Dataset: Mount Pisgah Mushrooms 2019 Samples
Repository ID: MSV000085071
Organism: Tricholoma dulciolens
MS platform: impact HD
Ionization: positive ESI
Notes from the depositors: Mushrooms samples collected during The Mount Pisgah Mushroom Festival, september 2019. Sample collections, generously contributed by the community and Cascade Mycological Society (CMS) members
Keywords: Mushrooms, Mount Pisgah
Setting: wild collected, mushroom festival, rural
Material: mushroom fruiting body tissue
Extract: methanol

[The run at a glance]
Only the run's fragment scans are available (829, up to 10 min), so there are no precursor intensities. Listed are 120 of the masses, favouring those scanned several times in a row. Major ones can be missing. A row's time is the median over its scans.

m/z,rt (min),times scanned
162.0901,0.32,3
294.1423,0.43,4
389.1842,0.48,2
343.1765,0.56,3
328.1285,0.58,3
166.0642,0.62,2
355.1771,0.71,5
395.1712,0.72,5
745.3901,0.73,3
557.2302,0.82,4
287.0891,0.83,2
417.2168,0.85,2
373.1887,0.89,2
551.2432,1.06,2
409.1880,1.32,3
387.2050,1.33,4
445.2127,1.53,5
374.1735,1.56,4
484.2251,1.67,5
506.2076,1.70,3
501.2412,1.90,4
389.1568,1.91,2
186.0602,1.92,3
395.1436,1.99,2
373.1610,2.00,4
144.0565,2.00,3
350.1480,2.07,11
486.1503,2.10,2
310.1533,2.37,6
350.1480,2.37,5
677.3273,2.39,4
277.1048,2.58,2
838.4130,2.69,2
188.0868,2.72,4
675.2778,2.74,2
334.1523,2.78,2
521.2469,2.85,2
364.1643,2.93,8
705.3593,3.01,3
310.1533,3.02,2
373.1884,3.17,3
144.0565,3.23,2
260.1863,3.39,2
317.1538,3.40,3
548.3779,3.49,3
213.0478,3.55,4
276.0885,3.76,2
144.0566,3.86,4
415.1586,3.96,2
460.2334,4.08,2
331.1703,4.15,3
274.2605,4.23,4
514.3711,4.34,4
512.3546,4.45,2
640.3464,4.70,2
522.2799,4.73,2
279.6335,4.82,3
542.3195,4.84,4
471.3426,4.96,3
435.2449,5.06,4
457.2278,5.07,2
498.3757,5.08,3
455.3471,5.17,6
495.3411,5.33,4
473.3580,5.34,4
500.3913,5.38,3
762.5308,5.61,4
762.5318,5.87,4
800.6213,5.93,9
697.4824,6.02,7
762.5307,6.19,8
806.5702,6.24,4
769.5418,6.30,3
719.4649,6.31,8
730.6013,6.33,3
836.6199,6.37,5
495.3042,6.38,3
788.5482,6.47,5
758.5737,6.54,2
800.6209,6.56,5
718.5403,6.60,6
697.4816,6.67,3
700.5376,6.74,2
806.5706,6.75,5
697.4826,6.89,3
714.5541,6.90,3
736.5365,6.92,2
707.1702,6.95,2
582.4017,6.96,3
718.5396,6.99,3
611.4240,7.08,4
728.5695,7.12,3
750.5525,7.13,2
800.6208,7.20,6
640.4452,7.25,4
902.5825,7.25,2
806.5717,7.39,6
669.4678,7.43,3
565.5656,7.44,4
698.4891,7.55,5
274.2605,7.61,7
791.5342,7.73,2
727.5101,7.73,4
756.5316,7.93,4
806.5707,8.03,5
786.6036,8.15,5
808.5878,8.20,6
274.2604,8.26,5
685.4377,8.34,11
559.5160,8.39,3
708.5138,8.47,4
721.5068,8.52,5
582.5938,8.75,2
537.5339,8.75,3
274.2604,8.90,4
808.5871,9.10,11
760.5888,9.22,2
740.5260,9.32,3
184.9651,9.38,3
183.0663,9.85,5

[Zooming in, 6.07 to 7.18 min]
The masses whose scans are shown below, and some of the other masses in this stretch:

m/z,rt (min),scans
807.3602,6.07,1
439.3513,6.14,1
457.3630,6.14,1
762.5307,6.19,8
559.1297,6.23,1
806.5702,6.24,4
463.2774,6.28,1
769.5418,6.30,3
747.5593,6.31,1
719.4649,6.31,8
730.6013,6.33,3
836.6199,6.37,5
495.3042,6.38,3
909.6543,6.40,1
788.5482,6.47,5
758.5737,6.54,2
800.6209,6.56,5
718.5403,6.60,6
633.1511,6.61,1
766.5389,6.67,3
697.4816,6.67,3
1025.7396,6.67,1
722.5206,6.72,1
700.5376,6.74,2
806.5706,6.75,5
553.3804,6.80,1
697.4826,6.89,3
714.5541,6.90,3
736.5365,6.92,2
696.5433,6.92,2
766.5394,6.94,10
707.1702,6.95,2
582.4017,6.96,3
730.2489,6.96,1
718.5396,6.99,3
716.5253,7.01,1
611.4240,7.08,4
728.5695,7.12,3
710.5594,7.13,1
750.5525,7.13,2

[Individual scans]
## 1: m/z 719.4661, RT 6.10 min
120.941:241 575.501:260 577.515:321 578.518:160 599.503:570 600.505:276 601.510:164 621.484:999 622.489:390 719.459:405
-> Best ion formula, uncertain: C39H69NaO8P+.

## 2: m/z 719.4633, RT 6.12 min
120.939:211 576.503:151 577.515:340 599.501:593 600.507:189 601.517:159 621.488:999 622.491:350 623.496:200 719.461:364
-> Probably PA 36:4, C39H69O8P, as [M+Na]+.
Peak assignments:
599.501: C37H68NaO4+
621.488: C39H66NaO4+ loss of H3PO4
719.461: precursor

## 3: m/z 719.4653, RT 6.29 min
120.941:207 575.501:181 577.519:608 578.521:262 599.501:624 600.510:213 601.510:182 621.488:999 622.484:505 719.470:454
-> Best ion formula, uncertain: C39H69NaO8P+.
Peak assignments:
577.519: C37H69O4+
599.501: C37H68NaO4+
621.488: C39H66NaO4+ loss of H3PO4
719.470: precursor

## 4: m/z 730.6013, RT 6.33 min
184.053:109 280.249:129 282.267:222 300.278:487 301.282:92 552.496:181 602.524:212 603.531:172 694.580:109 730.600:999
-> Neutral losses: 2 H2O to 694.580.

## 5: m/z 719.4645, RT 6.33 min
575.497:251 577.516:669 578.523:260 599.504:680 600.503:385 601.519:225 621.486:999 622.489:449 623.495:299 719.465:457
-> Likely formula C39H69O8P ([M+Na]+, ion C39H69NaO8P+). Class: Glycerophospholipids. A better scan would help confirm this.
Peak assignments:
577.516: C37H69O4+
599.504: C37H68NaO4+
621.486: C39H66NaO4+ loss of H3PO4
719.465: precursor

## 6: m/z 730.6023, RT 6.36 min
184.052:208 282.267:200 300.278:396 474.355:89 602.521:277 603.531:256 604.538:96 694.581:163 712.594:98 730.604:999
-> Neutral losses: 2 H2O to 694.581.

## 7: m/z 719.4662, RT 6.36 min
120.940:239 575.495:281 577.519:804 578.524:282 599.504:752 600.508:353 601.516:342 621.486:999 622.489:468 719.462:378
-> Probably PA 36:4, C39H69O8P, as [M+Na]+. A better scan would help confirm this.
Peak assignments:
577.519: C37H69O4+
599.504: C37H68NaO4+
621.486: C39H66NaO4+ loss of H3PO4
719.462: precursor

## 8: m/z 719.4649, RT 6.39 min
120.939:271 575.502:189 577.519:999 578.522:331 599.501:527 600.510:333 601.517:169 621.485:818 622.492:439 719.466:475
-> Probably PA 36:4, C39H69O8P, as [M+Na]+. A better scan would help confirm this.
Peak assignments:
577.519: C37H69O4+
599.501: C37H68NaO4+
621.485: C39H66NaO4+ loss of H3PO4
622.492: C39H67NaO4+•
719.466: precursor

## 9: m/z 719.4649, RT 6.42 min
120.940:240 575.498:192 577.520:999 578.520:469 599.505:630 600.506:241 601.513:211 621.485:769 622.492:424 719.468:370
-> Probably PA 36:4, C39H69O8P, as [M+Na]+. A better scan would help confirm this.
Peak assignments:
577.520: C37H69O4+
621.485: C39H66NaO4+ loss of H3PO4
622.492: C39H67NaO4+•
719.468: precursor

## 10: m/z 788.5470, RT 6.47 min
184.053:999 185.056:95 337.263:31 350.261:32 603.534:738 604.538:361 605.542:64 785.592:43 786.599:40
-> Lipid: PS 36:2 (C42H78NO10P, [M+H]+).
Peak assignments:
603.534: C39H71O4+

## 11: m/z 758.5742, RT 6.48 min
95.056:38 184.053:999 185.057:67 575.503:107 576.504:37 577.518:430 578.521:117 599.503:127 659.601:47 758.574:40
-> Best ion formula, uncertain: C42H81NO8P+. A better scan would help confirm this.

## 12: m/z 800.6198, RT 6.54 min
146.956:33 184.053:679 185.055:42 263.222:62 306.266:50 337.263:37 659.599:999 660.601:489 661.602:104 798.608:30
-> PE 40:2, C45H86NO8P, [M+H]+; phosphatidylethanolamine by its class-specific fragments.
Peak assignments:
263.222: C14H31O4+
659.599: C43H79O4+

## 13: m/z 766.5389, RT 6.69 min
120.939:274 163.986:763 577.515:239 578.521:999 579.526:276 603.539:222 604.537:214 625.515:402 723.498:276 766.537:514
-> A weak lead: PE 38:5, C43H76NO8P, [M+H]+.
Peak assignments:
603.539: C42H69NO+•
723.498: C41H72O8P+ loss of C2H5N
766.537: precursor

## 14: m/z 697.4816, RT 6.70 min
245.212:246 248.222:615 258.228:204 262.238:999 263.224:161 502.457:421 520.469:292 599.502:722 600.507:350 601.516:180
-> Best ion formula, uncertain: C39H70O8P+.

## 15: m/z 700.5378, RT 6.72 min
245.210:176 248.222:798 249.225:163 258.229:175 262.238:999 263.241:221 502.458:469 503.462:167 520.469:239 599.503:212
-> A weak lead: HexCer 33:2;O3, C39H73NO9, [M+H]+.
Peak assignments:
245.210: C14H29O3+
248.222: C13H30NO3+
262.238: C14H32NO3+

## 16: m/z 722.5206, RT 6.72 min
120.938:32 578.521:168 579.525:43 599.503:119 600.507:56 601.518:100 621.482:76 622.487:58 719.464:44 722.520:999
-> Elutes with scan 15, and together they fit one molecule, C39H73NO9, as [M+H]+ there and [M+Na]+ here. Without that clue: Unknown.

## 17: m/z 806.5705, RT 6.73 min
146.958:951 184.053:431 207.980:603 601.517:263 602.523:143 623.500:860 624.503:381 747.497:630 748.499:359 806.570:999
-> Best ion formula, uncertain: C46H81NO8P+.
Peak assignments:
601.517: C39H69O4+
623.500: C34H72O7P+
747.497: C43H72O8P+ loss of C3H9N
806.570: precursor

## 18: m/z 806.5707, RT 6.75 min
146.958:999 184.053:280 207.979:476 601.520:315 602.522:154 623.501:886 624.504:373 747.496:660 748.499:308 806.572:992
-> Best ion formula, uncertain: C46H81NO8P+.
Peak assignments:
601.520: C39H69O4+
747.496: C43H72O8P+ loss of C3H9N
806.572: precursor

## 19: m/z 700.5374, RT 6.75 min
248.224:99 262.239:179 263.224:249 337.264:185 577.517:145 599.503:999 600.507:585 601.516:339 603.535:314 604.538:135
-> Not annotated.

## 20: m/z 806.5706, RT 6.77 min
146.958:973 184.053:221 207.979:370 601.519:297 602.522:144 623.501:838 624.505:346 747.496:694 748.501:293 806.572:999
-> Best ion formula, uncertain: C46H81NO8P+.
Peak assignments:
601.519: C39H69O4+
747.496: C43H72O8P+ loss of C3H9N
806.572: precursor

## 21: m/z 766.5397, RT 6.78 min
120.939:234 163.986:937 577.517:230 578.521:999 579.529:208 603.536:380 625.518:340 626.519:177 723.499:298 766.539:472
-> A weak lead: PE 38:5, C43H76NO8P, [M+H]+.
Peak assignments:
577.517: C37H69O4+
603.536: C39H71O4+
625.518: C41H69O4+
723.499: C41H72O8P+ loss of C2H5N
766.539: precursor

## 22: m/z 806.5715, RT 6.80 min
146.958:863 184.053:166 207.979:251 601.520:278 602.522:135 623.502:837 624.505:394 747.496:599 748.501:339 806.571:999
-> Best ion formula, uncertain: C46H81NO8P+.
Peak assignments:
601.520: C39H69O4+
747.496: C43H72O8P+ loss of C3H9N
748.501: C43H73O8P+•
806.571: precursor

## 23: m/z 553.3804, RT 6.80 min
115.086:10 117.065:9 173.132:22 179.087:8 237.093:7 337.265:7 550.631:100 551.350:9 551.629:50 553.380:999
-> Low-mass fragments fit 173.132 C13H17+, 117.065 C4H9N2O2+, 115.086 C5H11N2O+.

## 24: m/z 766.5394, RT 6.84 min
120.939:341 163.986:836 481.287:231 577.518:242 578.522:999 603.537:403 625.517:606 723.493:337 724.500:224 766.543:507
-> A weak lead: PE 38:5, C43H76NO8P, [M+H]+.
Peak assignments:
577.518: C37H69O4+
723.493: C41H72O8P+ loss of C2H5N
724.500: C41H73O8P+•
766.543: precursor

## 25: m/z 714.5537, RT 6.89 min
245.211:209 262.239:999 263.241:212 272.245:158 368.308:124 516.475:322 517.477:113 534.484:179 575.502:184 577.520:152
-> Likely formula C40H75NO9 ([M+H]+, ion C40H76NO9+).
Peak assignments:
245.211: C14H29O3+
262.239: C14H32NO3+
368.308: C26H40O+•
575.502: C37H67O4+
577.520: C37H69O4+

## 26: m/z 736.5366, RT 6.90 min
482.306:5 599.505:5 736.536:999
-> Elutes with scan 25, and together they fit one molecule, C40H75NO9, as [M+H]+ there and [M+Na]+ here. A weak lead: HexCer 34:2;O3, C40H75NO9, [M+Na]+. Another ion of the same compound would help confirm this.
Peak assignments:
482.306: C24H45NNaO7+
599.505: C39H67O4+
736.536: precursor

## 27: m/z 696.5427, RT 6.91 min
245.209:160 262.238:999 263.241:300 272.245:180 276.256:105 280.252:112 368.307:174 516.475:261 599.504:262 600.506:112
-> Appears at about the same time as scan 25, and the two masses fit one molecule, C40H75NO9, as [M+H]+ there and [M+H-H2O]+ here. The ion is then C40H74NO8+.
Peak assignments:
262.238: C14H32NO3+
368.307: C26H40O+•
599.504: C39H67O4+

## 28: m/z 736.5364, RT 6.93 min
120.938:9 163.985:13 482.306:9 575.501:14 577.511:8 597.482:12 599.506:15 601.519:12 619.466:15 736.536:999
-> Appears at about the same time as scan 25, and the two masses fit one molecule, C40H75NO9, as [M+H]+ there and [M+Na]+ here. A weak lead: HexCer 34:2;O3, C40H75NO9, [M+Na]+. Another ion of the same compound would help confirm this.
Peak assignments:
599.506: C39H67O4+
736.536: precursor

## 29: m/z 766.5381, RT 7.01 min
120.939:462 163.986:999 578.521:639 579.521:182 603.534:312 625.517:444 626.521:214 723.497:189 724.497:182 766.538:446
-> A weak lead: PE 38:5, C43H76NO8P, [M+H]+.
Peak assignments:
603.534: C39H71O4+
723.497: C41H72O8P+ loss of C2H5N
766.538: precursor

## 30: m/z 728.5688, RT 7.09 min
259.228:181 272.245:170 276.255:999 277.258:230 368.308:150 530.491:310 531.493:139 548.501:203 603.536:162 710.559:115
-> Best ion formula, uncertain: C41H78NO9+. A better scan would help confirm this.

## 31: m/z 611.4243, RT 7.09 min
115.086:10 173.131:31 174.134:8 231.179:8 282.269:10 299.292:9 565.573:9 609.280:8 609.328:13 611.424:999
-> Low-mass fragments fit 115.086 C5H11N2O+.

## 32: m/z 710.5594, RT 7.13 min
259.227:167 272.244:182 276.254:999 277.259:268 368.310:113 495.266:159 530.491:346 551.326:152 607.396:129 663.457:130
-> Probably HexCer 35:3;O2, C41H75NO8, as [M+H]+. A better scan would help confirm this.
Peak assignments:
259.227: C15H31O3+
276.254: C15H34NO3+

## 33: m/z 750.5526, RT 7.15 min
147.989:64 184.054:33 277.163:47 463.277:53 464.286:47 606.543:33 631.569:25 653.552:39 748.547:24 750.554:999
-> Best ion formula, uncertain: C41H77NNaO9+. A better scan would help confirm this.
Peak assignments:
277.163: C13H25O6+
464.286: C22H42NO9+

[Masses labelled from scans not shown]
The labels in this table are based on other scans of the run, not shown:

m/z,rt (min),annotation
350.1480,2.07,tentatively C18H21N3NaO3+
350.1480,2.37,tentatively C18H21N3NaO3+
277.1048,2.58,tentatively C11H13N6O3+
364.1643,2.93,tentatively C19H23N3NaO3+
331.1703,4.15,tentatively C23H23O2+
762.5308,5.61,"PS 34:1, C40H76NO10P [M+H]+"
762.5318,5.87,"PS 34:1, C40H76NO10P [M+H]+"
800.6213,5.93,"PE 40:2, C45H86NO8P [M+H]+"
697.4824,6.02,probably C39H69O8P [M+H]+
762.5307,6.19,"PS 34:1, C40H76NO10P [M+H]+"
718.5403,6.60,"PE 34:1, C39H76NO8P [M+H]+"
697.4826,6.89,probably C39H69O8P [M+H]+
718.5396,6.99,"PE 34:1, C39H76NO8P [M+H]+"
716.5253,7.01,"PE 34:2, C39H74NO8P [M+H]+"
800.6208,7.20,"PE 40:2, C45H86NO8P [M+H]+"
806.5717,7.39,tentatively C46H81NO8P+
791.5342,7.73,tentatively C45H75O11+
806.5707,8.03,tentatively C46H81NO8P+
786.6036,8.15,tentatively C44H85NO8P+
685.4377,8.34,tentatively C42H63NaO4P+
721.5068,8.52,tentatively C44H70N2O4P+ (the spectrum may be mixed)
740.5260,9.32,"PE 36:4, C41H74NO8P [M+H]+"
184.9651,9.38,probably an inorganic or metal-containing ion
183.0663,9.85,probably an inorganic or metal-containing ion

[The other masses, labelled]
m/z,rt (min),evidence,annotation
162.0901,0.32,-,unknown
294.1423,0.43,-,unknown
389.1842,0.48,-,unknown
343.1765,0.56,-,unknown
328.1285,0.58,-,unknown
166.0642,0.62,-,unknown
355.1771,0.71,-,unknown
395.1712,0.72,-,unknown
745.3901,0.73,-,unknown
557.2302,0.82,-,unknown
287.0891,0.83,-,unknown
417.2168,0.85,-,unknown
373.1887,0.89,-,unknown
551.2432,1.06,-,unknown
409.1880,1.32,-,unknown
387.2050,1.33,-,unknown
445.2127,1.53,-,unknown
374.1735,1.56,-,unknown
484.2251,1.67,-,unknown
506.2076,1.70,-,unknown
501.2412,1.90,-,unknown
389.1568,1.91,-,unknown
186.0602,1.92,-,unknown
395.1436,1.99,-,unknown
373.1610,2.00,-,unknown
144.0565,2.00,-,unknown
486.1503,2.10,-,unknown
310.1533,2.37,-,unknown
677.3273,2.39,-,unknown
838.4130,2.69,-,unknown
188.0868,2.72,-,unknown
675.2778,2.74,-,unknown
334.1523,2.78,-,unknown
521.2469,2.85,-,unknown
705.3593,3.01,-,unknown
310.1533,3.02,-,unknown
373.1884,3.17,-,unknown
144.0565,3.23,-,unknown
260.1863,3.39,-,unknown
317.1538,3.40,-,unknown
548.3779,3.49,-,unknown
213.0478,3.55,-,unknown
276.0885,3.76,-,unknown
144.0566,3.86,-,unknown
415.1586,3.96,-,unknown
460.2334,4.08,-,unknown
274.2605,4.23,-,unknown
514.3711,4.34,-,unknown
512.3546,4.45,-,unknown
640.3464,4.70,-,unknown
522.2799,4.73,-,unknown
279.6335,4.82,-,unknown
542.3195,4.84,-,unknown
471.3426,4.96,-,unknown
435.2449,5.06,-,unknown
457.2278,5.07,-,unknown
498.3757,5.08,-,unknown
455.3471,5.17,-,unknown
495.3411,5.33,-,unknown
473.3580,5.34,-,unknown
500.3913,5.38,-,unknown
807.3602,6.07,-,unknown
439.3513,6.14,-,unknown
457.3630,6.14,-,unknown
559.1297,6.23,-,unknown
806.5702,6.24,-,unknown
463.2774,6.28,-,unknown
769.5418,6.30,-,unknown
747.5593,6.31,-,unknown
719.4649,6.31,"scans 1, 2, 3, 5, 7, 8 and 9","likely PA 36:4, C39H69O8P [M+Na]+"
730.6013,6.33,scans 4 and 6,unknown
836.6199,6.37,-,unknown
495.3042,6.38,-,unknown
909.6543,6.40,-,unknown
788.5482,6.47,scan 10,"PS 36:2, C42H78NO10P [M+H]+"
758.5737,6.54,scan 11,tentatively C42H81NO8P+
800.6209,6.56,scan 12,"PE 40:2, C45H86NO8P [M+H]+"
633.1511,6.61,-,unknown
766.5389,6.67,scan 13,"tentatively PE 38:5, C43H76NO8P [M+H]+"
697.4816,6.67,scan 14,tentatively C39H70O8P+
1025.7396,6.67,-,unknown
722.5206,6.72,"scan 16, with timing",probably [M+Na]+ of the molecule that gives 700.5376 (tentatively HexCer 33:2;O3)
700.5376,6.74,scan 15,"tentatively HexCer 33:2;O3, C39H73NO9 [M+H]+"
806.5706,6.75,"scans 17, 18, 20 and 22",tentatively C46H81NO8P+
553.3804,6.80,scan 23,unknown
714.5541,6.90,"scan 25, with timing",probably [M+H]+ of the molecule that gives 736.5365 (tentatively HexCer 34:2;O3)
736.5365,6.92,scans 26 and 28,"tentatively HexCer 34:2;O3, C40H75NO9 [M+Na]+"
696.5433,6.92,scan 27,tentatively C40H74NO8+
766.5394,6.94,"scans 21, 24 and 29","tentatively PE 38:5, C43H76NO8P [M+H]+"
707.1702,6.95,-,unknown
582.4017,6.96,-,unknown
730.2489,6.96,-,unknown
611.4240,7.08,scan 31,unknown
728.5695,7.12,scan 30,tentatively C41H78NO9+
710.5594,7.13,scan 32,"likely HexCer 35:3;O2, C41H75NO8 [M+H]+"
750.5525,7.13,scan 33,tentatively C41H77NNaO9+
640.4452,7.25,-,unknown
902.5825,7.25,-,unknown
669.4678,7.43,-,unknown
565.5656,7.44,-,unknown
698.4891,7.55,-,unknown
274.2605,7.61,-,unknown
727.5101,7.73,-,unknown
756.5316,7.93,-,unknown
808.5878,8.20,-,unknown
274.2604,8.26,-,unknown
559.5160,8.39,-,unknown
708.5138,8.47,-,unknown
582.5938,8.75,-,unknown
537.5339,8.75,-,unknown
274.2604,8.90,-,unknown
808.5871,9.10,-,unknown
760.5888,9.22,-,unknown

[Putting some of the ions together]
- At 6.74 min, 2 masses probably come from one molecule, tentatively HexCer 33:2;O3 (C39H73NO9): 700.5376 [M+H]+ and 722.5206 [M+Na]+.
- At 6.92 min, 2 masses probably come from one molecule, tentatively HexCer 34:2;O3 (C40H75NO9): 736.5365 [M+Na]+ and 714.5541 [M+H]+.